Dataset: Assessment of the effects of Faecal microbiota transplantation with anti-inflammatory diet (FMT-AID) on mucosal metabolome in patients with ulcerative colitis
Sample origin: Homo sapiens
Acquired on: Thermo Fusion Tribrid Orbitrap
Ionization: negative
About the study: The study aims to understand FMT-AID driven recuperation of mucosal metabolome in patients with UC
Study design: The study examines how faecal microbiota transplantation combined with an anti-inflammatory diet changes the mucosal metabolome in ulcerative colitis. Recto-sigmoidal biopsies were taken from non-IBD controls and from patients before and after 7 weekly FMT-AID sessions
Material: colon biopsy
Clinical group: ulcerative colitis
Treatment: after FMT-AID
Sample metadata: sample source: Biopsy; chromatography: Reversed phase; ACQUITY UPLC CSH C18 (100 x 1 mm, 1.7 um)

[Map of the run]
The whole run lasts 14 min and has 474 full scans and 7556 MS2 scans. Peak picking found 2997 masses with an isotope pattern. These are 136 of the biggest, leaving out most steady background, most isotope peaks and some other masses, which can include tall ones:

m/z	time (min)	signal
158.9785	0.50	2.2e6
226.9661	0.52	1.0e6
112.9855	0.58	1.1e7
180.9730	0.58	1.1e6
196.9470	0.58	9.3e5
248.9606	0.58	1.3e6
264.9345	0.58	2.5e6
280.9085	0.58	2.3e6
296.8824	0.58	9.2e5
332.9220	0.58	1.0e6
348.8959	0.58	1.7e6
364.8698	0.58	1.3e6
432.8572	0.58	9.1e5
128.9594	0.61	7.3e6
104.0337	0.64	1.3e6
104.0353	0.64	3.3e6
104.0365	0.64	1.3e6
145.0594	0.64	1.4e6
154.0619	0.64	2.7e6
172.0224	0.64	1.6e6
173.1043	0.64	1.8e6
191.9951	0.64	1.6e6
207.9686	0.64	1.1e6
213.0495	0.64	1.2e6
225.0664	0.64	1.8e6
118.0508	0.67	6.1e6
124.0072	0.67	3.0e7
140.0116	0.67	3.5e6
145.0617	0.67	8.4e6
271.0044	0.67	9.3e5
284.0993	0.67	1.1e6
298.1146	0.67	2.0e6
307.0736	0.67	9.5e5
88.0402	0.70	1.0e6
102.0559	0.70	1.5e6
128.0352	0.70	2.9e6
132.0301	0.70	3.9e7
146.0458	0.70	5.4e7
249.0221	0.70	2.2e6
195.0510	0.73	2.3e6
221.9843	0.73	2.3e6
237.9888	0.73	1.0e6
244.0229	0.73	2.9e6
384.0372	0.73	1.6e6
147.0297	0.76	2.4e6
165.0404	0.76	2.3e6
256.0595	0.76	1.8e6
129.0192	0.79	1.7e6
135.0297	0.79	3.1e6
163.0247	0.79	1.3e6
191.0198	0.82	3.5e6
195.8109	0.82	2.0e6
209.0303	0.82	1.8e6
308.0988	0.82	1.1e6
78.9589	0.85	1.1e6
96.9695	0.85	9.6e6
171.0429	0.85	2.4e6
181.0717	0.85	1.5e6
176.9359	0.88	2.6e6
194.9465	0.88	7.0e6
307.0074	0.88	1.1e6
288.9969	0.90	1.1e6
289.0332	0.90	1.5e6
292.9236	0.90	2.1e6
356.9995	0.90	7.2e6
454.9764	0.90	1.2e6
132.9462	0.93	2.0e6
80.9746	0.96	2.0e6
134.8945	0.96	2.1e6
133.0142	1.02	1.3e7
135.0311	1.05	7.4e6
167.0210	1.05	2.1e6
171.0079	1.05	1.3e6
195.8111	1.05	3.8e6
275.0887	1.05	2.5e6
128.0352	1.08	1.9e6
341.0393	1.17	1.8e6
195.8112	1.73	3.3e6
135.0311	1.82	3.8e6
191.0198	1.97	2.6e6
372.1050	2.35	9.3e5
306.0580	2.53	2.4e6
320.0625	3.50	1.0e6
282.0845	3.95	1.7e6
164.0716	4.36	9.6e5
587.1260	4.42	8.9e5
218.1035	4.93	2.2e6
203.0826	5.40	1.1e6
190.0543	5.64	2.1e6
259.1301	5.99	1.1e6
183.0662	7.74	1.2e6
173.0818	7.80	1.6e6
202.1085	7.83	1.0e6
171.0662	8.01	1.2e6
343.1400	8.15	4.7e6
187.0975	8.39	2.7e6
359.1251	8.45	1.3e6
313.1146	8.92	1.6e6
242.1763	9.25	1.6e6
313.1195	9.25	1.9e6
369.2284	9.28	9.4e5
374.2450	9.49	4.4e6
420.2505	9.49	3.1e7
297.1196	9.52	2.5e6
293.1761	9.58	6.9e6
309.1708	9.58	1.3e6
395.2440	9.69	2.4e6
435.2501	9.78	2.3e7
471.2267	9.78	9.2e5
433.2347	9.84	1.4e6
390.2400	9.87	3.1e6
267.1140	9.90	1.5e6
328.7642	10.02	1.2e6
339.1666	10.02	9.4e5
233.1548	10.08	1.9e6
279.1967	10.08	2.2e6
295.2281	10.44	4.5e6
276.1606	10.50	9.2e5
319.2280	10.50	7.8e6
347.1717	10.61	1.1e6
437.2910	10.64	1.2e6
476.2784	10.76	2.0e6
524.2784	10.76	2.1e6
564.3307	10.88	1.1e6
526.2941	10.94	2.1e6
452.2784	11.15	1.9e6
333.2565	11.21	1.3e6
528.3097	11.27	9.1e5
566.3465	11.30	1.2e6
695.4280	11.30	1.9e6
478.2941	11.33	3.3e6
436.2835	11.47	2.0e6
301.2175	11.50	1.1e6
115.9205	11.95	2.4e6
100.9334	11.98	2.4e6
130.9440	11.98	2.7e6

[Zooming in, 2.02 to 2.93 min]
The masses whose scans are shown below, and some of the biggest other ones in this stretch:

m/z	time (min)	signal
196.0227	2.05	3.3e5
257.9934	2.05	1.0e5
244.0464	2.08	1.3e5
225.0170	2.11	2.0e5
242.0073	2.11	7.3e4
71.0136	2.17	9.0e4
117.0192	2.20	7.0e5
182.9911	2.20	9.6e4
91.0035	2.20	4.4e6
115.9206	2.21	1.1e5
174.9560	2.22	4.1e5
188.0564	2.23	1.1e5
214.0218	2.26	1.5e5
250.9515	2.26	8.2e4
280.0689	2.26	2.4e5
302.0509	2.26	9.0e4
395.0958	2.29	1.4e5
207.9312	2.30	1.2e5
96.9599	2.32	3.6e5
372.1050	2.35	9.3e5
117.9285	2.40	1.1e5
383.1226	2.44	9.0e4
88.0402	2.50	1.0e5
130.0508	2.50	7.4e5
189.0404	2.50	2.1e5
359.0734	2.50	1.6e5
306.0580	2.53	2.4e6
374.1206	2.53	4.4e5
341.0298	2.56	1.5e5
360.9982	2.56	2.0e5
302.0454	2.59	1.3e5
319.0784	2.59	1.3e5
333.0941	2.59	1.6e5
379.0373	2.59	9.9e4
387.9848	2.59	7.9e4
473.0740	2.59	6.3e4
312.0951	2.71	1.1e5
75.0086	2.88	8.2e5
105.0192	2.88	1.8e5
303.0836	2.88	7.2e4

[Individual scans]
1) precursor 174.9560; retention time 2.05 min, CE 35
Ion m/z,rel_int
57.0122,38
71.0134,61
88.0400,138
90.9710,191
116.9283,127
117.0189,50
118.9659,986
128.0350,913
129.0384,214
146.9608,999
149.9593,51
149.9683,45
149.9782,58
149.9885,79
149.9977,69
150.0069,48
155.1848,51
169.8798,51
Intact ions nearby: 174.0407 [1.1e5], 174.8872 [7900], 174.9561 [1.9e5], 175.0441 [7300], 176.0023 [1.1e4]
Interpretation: Likely inorganic or metal-containing ion.

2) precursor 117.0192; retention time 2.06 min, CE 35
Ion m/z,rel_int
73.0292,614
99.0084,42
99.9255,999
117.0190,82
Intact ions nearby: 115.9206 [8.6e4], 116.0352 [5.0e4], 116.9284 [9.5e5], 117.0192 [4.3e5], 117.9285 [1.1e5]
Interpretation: Ion formula C4H5O4-; adduct and structure open. The spectrum may be mixed.

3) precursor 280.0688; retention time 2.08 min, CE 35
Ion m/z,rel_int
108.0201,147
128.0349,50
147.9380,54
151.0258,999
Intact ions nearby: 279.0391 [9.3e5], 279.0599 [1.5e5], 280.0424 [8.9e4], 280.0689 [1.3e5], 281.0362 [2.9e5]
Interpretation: C10H10N5O5-; most likely C10H11N5O5 as [M-H]-. No structure assigned. Likely class: Carboxylic acids and derivatives.
Fragment ions:
- m/z 151.0258 C5H3N4O2- (loss of C5H7NO3)
- m/z 128.0349 C5H6NO3- (loss of C5H4N4O2)
- m/z 108.0201 C4H2N3O- (loss of C6H8N2O4)

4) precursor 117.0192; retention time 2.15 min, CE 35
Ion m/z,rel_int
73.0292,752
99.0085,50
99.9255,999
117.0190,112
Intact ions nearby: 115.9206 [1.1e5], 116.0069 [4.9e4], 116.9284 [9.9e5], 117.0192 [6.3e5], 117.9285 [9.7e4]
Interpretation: Ion formula C4H5O4-; adduct and structure open. The spectrum may be mixed.

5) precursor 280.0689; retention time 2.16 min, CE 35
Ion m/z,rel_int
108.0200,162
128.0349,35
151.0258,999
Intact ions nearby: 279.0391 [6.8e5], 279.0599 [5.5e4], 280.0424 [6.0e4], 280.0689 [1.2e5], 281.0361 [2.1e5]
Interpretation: C10H10N5O5-; most likely C10H11N5O5 as [M-H]-. No structure assigned. Likely class: Carboxylic acids and derivatives.
Fragment ions:
- m/z 151.0258 C5H3N4O2- (loss of C5H7NO3)
- m/z 108.0200 C4H2N3O- (loss of C6H8N2O4)

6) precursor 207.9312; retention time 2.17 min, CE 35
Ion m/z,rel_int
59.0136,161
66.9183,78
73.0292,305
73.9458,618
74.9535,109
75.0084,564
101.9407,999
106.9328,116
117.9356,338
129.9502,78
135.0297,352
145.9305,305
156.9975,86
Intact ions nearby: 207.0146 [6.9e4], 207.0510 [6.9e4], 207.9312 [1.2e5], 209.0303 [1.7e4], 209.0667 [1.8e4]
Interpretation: Probably not a sample metabolite as such: iron adduct ion, FeC3H4O7-.

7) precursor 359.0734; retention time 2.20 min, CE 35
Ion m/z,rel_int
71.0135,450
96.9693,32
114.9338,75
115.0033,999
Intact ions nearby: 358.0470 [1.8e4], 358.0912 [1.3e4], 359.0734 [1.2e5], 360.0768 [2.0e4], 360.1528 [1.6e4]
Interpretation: Best ion formula, uncertain: C13H15N2O10-.
Fragment ions:
- m/z 115.0033 C4H3O4-
- m/z 71.0135 C3H3O2-

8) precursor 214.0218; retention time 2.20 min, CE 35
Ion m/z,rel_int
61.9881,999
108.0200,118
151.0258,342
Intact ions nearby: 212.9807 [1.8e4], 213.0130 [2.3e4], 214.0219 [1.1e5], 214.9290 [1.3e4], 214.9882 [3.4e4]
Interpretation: Best ion formula, uncertain: C5H4N5O5-.
Fragment ions:
- m/z 108.0200 C4H2N3O- (loss of CH2N2O4)

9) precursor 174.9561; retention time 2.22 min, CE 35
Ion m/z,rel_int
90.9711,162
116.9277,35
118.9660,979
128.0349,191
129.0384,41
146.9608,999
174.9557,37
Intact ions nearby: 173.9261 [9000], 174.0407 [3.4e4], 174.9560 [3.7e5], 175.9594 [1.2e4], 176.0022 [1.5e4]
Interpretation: Probably not a sample metabolite as such: calcium adduct ion, CaC3H3O6-.

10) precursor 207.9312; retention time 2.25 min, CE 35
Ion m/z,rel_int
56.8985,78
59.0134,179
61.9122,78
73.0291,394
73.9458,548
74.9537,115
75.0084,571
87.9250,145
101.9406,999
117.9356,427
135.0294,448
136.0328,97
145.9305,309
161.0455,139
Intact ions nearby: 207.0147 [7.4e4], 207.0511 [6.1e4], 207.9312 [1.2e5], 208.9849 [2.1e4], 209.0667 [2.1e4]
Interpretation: Probably not a sample metabolite as such: iron adduct ion, FeC3H4O7-.

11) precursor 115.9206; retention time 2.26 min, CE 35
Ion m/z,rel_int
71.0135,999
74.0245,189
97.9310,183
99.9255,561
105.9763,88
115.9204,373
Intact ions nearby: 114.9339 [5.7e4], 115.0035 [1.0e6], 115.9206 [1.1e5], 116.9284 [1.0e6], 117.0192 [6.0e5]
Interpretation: Likely inorganic or metal-containing ion.

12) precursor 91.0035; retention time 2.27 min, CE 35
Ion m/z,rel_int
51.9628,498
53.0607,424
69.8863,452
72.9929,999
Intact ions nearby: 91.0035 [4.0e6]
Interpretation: Best ion formula, uncertain: C2H3O4-. A better scan would help confirm this. Some main peaks are unassigned, so the spectrum may be mixed.

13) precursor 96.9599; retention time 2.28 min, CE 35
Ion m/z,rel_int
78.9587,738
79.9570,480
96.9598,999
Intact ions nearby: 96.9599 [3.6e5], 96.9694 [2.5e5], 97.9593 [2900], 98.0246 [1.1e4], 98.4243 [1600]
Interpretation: Ion formula HO4S-; adduct and structure open. May be an in-source fragment.

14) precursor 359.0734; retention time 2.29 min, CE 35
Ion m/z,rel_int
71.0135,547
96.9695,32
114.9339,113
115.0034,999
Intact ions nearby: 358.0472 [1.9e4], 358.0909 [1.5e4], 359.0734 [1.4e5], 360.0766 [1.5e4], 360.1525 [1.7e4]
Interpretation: Best ion formula, uncertain: C13H15N2O10-.
Fragment ions:
- m/z 115.0034 C4H3O4-
- m/z 71.0135 C3H3O2-

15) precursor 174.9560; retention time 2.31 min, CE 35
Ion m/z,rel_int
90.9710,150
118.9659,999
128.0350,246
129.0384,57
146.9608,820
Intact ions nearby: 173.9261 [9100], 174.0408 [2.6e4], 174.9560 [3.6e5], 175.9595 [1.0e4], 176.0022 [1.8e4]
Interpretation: Probably not a sample metabolite as such: calcium adduct ion, CaC3H3O6-.

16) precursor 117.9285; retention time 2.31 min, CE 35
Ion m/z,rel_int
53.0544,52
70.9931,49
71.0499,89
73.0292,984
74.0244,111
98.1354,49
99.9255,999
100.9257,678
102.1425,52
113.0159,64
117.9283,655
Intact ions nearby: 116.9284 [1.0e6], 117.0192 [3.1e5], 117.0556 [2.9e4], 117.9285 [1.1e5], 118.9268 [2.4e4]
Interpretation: Likely inorganic or metal-containing ion. A better scan would help confirm this.

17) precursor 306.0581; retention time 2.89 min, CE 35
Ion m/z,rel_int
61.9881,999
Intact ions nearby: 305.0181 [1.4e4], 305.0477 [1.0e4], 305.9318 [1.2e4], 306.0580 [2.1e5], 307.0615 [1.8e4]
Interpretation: Level 4: C9H12N3O9-.

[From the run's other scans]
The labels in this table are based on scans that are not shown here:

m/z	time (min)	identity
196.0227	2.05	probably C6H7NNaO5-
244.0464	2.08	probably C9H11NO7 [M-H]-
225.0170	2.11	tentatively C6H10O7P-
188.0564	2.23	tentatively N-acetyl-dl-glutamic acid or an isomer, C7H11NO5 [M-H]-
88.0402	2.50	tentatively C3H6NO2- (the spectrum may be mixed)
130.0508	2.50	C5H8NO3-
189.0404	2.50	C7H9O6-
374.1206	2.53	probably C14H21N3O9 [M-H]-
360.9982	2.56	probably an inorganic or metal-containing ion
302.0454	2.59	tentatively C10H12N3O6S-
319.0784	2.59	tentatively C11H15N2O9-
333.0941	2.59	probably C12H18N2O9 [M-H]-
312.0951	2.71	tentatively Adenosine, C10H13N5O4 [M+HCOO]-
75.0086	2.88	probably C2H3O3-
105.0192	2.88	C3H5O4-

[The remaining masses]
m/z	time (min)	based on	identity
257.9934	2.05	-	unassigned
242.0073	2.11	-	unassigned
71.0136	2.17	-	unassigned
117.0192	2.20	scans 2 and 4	probably C4H5O4- (the spectrum may be mixed)
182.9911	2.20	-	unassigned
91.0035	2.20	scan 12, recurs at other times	tentatively C2H3O4- (the spectrum may be mixed) (perhaps background, or a peak's tail)
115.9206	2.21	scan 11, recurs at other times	probably an inorganic or metal-containing ion (perhaps background, or a peak's tail)
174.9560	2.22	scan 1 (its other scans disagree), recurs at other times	probably an inorganic or metal-containing ion (perhaps background, or a peak's tail)
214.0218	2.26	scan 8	tentatively C5H4N5O5-
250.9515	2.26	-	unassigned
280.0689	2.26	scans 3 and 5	probably C10H11N5O5 [M-H]-
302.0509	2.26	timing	probably [M+Na-2H]- of the molecule that gives 280.0689 (C10H11N5O5)
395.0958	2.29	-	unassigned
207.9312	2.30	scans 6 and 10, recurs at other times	probably an iron adduct ion (perhaps background, or a peak's tail)
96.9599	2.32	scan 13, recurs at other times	probably HO4S- (perhaps background, or a peak's tail)
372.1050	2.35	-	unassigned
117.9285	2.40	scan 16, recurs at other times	probably an inorganic or metal-containing ion (perhaps background, or a peak's tail)
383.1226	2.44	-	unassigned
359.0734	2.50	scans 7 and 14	tentatively C13H15N2O10-
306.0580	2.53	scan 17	C9H12N3O9-
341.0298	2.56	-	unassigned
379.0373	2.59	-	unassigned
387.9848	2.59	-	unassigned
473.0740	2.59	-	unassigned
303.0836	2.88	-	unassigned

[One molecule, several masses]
- At 2.26 min, 2 masses probably come from one molecule, C10H11N5O5: 280.0689 [M-H]- and 302.0509 [M+Na-2H]-.